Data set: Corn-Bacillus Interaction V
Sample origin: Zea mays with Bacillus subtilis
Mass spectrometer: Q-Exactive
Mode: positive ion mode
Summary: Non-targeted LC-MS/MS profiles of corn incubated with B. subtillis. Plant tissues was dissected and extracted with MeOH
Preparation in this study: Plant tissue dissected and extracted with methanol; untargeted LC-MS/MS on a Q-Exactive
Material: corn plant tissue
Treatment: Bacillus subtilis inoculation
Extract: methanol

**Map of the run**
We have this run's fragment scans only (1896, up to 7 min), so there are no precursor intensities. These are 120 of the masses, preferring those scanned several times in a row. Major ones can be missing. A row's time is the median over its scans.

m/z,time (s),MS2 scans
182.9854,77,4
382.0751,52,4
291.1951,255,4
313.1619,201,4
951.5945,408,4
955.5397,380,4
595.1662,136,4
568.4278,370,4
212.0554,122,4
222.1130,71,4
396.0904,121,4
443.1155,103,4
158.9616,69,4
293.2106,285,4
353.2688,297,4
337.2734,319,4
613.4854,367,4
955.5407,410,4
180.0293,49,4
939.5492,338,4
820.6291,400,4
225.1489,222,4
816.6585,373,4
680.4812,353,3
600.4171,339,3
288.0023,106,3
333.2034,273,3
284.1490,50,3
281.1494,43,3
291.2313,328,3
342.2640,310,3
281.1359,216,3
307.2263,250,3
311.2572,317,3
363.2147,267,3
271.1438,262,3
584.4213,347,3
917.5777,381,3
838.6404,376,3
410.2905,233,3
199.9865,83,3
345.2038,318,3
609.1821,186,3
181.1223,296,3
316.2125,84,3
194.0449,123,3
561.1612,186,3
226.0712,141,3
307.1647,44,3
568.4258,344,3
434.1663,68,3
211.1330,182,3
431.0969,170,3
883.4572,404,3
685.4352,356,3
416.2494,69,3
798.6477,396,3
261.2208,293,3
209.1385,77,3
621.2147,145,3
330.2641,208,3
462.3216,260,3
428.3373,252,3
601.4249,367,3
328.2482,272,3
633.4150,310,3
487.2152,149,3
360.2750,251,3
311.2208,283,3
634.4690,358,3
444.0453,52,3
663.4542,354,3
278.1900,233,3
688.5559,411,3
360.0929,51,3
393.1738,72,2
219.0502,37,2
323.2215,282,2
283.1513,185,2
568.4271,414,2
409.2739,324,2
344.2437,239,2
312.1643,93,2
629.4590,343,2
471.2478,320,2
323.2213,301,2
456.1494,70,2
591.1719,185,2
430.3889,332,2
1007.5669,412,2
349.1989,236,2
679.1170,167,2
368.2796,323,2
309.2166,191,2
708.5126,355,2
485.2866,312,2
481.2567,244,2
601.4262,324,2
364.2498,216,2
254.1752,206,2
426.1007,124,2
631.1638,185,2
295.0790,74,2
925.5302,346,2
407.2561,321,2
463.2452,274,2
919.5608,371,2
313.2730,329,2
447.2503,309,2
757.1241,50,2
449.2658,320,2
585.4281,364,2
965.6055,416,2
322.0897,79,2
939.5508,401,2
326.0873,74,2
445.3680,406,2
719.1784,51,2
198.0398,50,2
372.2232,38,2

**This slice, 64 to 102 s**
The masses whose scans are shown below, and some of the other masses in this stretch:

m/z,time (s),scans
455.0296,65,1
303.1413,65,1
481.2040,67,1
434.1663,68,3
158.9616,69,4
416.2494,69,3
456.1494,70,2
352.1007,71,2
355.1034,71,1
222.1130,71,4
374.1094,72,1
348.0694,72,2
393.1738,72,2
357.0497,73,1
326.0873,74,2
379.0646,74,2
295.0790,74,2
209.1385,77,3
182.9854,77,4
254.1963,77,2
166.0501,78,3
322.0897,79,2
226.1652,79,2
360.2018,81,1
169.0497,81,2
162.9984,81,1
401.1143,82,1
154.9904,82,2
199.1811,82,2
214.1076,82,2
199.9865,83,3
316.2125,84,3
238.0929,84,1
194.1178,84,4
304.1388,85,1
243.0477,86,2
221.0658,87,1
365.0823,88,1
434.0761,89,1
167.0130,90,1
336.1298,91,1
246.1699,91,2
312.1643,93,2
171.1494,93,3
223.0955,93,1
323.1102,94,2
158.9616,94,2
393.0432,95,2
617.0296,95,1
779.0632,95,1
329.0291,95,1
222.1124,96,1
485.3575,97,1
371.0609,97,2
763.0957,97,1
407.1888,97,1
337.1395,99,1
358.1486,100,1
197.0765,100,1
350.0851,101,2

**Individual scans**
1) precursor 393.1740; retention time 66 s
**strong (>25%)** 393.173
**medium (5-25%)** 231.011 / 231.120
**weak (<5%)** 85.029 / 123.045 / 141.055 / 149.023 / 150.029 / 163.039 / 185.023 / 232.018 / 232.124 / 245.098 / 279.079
C15H30NaO10+; most likely C15H30O10 as [M+Na]+. No structure assigned. This scan alone may not settle the call.
Peak formulas, by exact mass: m/z 85.029 C4H5O2+; m/z 141.055 C7H9O3+; m/z 149.023 C8H5O3+; m/z 163.039 C9H7O3+; m/z 231.120 C9H20NaO5+; m/z 245.098 C9H18NaO6+; m/z 393.173 precursor

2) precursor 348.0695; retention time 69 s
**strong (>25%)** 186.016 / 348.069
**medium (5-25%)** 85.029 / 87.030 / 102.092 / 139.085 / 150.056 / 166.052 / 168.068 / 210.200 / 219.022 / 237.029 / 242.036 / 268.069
C14H15NNaO8+; most likely C14H15NO8 as [M+Na]+. No structure assigned. Another ion of the same compound would help confirm this.
Peak formulas, by exact mass: m/z 85.029 C4H5O2+; m/z 150.056 C8H8NO2+; m/z 186.016 C8H5NNaO3+; m/z 348.069 precursor

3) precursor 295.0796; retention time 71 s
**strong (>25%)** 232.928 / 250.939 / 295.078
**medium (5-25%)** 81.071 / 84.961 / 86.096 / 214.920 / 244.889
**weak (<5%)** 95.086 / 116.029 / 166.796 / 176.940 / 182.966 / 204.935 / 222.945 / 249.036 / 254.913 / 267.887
Likely inorganic or metal-containing ion.

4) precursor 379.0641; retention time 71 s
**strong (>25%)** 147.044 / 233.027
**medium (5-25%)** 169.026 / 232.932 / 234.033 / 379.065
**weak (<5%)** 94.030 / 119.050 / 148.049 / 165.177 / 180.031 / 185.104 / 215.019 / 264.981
[M+Na]+ of C15H16O10; best candidate, uncertain: Coumaroyl + C6H9O8, O=C(C=Cc1ccc(O)cc1)OC(C(=O)O)C(O)C(O)C(O)C(=O)O.
Peak formulas, by exact mass: m/z 147.044 C9H7O2+; m/z 169.026 C9H6NaO2+; m/z 233.027 C6H10NaO8+; m/z 379.065 precursor
Chance of each structure for C15H16O10 [M+Na]+: Coumaroyl + C6H9O8, O=C(C=Cc1ccc(O)cc1)OC(C(=O)O)C(O)C(O)C(O)C(=O)O 0.66; other 0.34

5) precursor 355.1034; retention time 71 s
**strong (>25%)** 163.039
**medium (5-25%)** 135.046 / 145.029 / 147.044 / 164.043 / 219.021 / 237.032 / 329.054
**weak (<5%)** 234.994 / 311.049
[M+H]+ of C16H18O9; best candidate, uncertain: Chlorogenic Acid, O=C(C=Cc1ccc(O)c(O)c1)OC1CC(O)(C(=O)O)CC(O)C1O.
Peak formulas, by exact mass: m/z 145.029 C9H5O2+; m/z 147.044 C9H7O2+; m/z 163.039 C9H7O3+
Chance of each structure for C16H18O9 [M+H]+: Chlorogenic Acid, O=C(C=Cc1ccc(O)c(O)c1)OC1CC(O)(C(=O)O)CC(O)C1O 0.55; Cryptochlorogenic acid, O=C(C=Cc1ccc(O)c(O)c1)OC1C(O)CC(O)(C(=O)O)CC1O 0.05; 1-Caffeoylquinic acid, O=C(C=Cc1ccc(O)c(O)c1)OC1(C(=O)O)CC(O)C(O)C(O)C1 0.04; other 0.36

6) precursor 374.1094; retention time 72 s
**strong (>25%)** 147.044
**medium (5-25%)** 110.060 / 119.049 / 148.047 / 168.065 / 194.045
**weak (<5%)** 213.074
[M+H]+ of C15H19NO10; a weak lead is DIMBOA + O-Hex, COc1ccc2c(c1)OC(OC1OC(CO)C(O)C(O)C1O)C(=O)N2O or something close to it. This scan alone may not settle the call.
Peak formulas, by exact mass: m/z 110.060 C6H8NO+; m/z 119.049 C8H7O+; m/z 147.044 C9H7O2+; m/z 168.065 C8H10NO3+; m/z 194.045 C9H8NO4+

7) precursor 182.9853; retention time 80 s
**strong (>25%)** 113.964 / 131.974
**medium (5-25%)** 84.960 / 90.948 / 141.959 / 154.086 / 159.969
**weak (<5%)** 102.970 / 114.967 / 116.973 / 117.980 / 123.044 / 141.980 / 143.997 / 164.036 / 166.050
Likely inorganic or metal-containing ion.

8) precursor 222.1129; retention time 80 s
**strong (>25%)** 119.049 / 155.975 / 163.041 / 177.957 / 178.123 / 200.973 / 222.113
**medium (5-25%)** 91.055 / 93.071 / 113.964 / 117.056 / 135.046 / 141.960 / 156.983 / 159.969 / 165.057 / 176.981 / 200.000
The ion is C12H16NO3+. Much of the strong signal is not assigned to this ion.

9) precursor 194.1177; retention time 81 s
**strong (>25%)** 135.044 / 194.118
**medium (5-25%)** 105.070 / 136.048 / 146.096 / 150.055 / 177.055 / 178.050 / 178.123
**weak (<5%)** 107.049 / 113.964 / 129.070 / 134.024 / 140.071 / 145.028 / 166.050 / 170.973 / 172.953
C11H16NO2+; most likely C11H15NO2 as [M+H]+. No structure assigned.
Peak formulas, by exact mass: m/z 105.070 C8H9+ loss of C3H7NO2; m/z 107.049 C7H7O+ loss of C4H9NO; m/z 129.070 C10H9+; m/z 135.044 C8H7O2+ loss of C3H9N; m/z 140.071 C7H10NO2+ loss of C4H6; m/z 146.096 C10H12N+ loss of CH4O2; m/z 150.055 C8H8NO2+ loss of C3H8; m/z 194.118 precursor

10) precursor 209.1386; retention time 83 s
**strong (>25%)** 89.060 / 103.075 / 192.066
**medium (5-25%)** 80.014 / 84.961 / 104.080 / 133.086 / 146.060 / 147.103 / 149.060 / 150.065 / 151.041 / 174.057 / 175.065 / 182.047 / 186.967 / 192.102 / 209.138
[M+H]+ of C9H20O5; best candidate, uncertain: COCCOCCOCCOCCO. Likely class: Organooxygen compounds.
Peak formulas, by exact mass: m/z 89.060 C4H9O2+; m/z 103.075 C5H11O2+; m/z 133.086 C6H13O3+ loss of C3H8O2; m/z 209.138 precursor
Chance of each structure for C9H20O5 [M+H]+: COCCOCCOCCOCCO 0.68; other 0.32

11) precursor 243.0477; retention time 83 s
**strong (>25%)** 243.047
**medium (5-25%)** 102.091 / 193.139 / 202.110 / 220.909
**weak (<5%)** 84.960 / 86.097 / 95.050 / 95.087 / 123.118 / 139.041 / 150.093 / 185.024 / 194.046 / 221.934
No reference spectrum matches. No confident formula.

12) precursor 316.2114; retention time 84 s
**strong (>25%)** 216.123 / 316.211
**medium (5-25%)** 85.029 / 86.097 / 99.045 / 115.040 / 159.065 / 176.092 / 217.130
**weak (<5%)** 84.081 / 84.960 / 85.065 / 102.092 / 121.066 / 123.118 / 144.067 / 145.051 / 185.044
[M+H]+ of C16H29NO5; best candidate, uncertain: COC(=O)CCC(=O)OCCN1C(C)(C)CC(O)CC1(C)C.
Peak formulas, by exact mass: m/z 85.029 C4H5O2+; m/z 85.065 C5H9O+; m/z 86.097 C5H12N+; m/z 99.045 C5H7O2+; m/z 115.040 C5H7O3+; m/z 159.065 C7H11O4+; m/z 176.092 C7H14NO4+; m/z 216.123 C10H18NO4+; m/z 316.211 precursor
Chance of each structure for C16H29NO5 [M+H]+: COC(=O)CCC(=O)OCCN1C(C)(C)CC(O)CC1(C)C 0.63; C=C(CC(=O)OC)OOCCN1C(C)(C)CC(O)CC1(C)C 0.06; COC(=O)CCC(=O)OCCN1C(C)(C)CCC(O)C1(C)C 0.03; other 0.28

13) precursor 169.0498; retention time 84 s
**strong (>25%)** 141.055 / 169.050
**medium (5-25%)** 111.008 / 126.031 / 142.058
C8H9O4+; most likely C8H8O4 as [M+H]+. No structure assigned.
Peak formulas, by exact mass: m/z 111.008 C5H3O3+ loss of C3H6O; m/z 126.031 C6H6O3+•; m/z 141.055 C7H9O3+ loss of CO; m/z 169.050 precursor
Chance of each structure for C8H8O4 [M+H]+: 3-methoxy-6-methylcyclohex-5-ene-1,2,4-trione, COC1C(=O)C=C(C)C(=O)C1=O 0.15; 1-(3-acetyl-1,4-dioxin-2-yl)ethanone, CC(=O)C1=C(C(C)=O)OC=CO1 0.06; 3-methoxy-5-methylcyclohex-5-ene-1,2,4-trione, COC1C(=O)C(=O)C=C(C)C1=O 0.04; other 0.75

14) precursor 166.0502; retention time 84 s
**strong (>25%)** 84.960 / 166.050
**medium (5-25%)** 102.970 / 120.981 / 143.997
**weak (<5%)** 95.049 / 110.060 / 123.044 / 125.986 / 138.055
Probably not a sample metabolite as such: calcium adduct ion, CaC2H12N3O3+.

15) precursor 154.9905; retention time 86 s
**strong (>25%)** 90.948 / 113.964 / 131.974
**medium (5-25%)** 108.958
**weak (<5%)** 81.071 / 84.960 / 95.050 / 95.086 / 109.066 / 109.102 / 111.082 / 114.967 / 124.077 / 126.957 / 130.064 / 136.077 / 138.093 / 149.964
Probably not a sample metabolite as such: iron adduct ion, FeC4H7N2O+.

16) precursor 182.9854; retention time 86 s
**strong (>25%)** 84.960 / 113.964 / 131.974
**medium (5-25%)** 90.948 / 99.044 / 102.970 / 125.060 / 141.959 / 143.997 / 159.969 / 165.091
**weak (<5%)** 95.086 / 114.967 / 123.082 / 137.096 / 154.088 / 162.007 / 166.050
Likely inorganic or metal-containing ion.

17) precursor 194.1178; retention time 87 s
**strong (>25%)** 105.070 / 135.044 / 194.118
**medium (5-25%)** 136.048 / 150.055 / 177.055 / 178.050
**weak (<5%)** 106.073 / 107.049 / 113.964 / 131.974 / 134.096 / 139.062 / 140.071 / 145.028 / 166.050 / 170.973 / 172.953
C11H16NO2+; most likely C11H15NO2 as [M+H]+. No structure assigned.
Peak formulas, by exact mass: m/z 105.070 C8H9+ loss of C3H7NO2; m/z 107.049 C7H7O+ loss of C4H9NO; m/z 135.044 C8H7O2+ loss of C3H9N; m/z 140.071 C7H10NO2+ loss of C4H6; m/z 150.055 C8H8NO2+ loss of C3H8; m/z 194.118 precursor

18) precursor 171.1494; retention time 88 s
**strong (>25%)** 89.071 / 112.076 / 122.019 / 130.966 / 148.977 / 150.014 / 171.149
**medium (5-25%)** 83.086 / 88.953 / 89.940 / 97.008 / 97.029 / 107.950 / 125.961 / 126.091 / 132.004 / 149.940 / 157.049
Best ion formula, uncertain: C9H19N2O+. This scan alone may not settle the call. Much of the strong signal is not assigned to this ion.

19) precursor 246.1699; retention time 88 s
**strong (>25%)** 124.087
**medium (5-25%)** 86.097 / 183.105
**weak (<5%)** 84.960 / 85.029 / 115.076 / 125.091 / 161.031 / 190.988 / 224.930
Best ion formula, uncertain: C12H24NO4+. This spectrum alone may not be enough to confirm it.

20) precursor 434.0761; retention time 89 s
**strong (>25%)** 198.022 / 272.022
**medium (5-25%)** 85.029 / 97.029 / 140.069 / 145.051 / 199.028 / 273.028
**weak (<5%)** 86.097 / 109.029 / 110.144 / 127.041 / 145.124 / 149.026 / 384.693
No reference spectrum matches. No confident formula. Mass differences fit C6H10O5 to 272.022. Fragments with one fitting formula: 97.029 C5H5O2+, 85.029 C4H5O2+.

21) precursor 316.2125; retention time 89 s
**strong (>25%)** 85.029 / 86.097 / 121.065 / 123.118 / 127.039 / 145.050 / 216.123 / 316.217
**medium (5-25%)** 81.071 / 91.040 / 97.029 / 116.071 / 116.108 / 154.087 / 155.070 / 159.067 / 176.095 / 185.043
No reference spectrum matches. No confident formula. Fragments with one fitting formula: 154.087 C8H12NO2+, 116.108 C6H14NO+, 116.071 C5H10NO2+, 97.029 C5H5O2+, 91.040 C3H7O3+, 86.097 C5H12N+, 85.029 C4H5O2+, 81.071 C6H9+.

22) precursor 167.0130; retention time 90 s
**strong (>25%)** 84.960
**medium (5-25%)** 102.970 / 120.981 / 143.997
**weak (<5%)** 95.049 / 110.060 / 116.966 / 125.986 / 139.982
Likely inorganic or metal-containing ion.

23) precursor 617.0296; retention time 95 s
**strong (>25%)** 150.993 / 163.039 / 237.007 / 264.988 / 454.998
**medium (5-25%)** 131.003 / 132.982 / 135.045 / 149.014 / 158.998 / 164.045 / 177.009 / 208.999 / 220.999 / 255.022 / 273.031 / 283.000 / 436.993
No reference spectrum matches. Ranked ion formulas (unconfirmed): C24H19NaO16P+ 0.10.

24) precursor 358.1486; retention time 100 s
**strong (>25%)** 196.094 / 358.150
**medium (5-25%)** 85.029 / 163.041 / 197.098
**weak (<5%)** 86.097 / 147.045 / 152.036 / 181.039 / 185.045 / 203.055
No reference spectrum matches. No confident formula. Mass differences fit C6H10O5 to 196.094. Fragments with one fitting formula: 85.029 C4H5O2+.

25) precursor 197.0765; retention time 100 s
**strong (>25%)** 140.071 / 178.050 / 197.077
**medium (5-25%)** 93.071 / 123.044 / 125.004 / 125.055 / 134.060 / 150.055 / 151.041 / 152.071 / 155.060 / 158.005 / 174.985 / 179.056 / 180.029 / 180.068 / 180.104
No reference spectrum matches. No confident formula. Fragments with one fitting formula: 93.071 C7H9+.

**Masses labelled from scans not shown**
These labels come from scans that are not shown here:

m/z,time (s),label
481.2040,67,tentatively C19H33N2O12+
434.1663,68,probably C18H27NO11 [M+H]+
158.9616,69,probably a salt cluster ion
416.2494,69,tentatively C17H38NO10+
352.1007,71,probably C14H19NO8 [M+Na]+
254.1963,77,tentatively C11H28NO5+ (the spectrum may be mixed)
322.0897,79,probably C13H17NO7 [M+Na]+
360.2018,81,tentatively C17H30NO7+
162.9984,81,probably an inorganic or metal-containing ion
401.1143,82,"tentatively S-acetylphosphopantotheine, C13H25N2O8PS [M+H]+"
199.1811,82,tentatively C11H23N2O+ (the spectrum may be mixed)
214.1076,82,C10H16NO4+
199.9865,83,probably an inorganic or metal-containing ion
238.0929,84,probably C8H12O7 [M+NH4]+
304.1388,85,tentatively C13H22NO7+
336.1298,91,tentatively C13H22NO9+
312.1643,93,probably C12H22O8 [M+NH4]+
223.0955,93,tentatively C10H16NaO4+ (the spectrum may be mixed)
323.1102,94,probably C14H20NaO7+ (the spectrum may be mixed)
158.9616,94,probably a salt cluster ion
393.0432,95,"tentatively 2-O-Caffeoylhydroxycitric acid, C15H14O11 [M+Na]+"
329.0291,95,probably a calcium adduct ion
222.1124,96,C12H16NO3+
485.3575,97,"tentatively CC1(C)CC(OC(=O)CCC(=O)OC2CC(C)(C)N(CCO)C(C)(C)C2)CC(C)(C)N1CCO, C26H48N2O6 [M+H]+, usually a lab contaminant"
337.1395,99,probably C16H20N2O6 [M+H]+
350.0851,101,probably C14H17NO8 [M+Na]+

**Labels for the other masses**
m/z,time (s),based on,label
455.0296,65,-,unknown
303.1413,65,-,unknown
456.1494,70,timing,probably [M+Na]+ of the molecule that gives 434.1663 (C18H27NO11)
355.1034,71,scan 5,"tentatively Chlorogenic Acid, C16H18O9 [M+H]+"
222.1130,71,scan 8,probably C12H16NO3+ (the spectrum may be mixed)
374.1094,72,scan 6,"tentatively DIMBOA + O-Hex or an isomer, C15H19NO10 [M+H]+"
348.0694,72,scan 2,probably C14H15NO8 [M+Na]+
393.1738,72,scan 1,probably C15H30O10 [M+Na]+
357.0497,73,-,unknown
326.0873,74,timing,probably [M+H]+ of the molecule that gives 348.0694 (C14H15NO8)
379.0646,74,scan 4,"tentatively Coumaroyl + C6H9O8, C15H16O10 [M+Na]+"
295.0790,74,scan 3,probably an inorganic or metal-containing ion
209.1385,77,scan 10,"tentatively COCCOCCOCCOCCO, C9H20O5 [M+H]+, usually a lab contaminant"
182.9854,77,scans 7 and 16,probably an inorganic or metal-containing ion
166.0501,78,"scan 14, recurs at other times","probably a calcium adduct ion (perhaps background, or a peak's tail)"
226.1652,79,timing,"probably [M+NH4]+ of the molecule that gives 209.1385 (tentatively COCCOCCOCCOCCO), usually a lab contaminant"
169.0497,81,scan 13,probably C8H8O4 [M+H]+
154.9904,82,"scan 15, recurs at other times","probably an iron adduct ion (perhaps background, or a peak's tail)"
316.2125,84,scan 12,"tentatively COC(=O)CCC(=O)OCCN1C(C)(C)CC(O)CC1(C)C, C16H29NO5 [M+H]+, usually a lab contaminant"
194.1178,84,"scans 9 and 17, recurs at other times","probably C11H15NO2 [M+H]+ (perhaps background, or a peak's tail)"
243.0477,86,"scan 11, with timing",probably [M+Na]+ of the molecule that gives 238.0929 (C8H12O7)
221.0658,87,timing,probably [M+H]+ of the molecule that gives 238.0929 (C8H12O7)
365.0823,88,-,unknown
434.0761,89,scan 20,unknown
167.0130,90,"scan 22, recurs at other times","probably an inorganic or metal-containing ion (perhaps background, or a peak's tail)"
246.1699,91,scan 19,tentatively C12H24NO4+
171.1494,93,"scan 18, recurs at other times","tentatively C9H19N2O+ (the spectrum may be mixed) (perhaps background, or a peak's tail)"
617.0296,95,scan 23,unknown
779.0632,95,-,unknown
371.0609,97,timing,probably [M+H]+ of the molecule that gives 393.0432 (tentatively 2-O-Caffeoylhydroxycitric acid)
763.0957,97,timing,probably [2M+Na]+ of the molecule that gives 393.0432 (tentatively 2-O-Caffeoylhydroxycitric acid)
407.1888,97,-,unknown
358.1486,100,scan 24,unknown
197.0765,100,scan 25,unknown

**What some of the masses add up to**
- At 68 s, 2 masses probably come from one molecule, C18H27NO11: 434.1663 [M+H]+ and 456.1494 [M+Na]+.
- At 72 s, 2 masses probably come from one molecule, C14H15NO8: 348.0694 [M+Na]+ and 326.0873 [M+H]+.
- At 77 s, 2 masses probably come from one molecule, tentatively COCCOCCOCCOCCO (C9H20O5), usually a lab contaminant: 209.1385 [M+H]+ and 226.1652 [M+NH4]+.
- At 84 s, 3 masses probably come from one molecule, C8H12O7: 238.0929 [M+NH4]+, 221.0658 [M+H]+ and 243.0477 [M+Na]+.
- At 95 s, 3 masses probably come from one molecule, tentatively 2-O-Caffeoylhydroxycitric acid (C15H14O11): 393.0432 [M+Na]+, 371.0609 [M+H]+ and 763.0957 [2M+Na]+.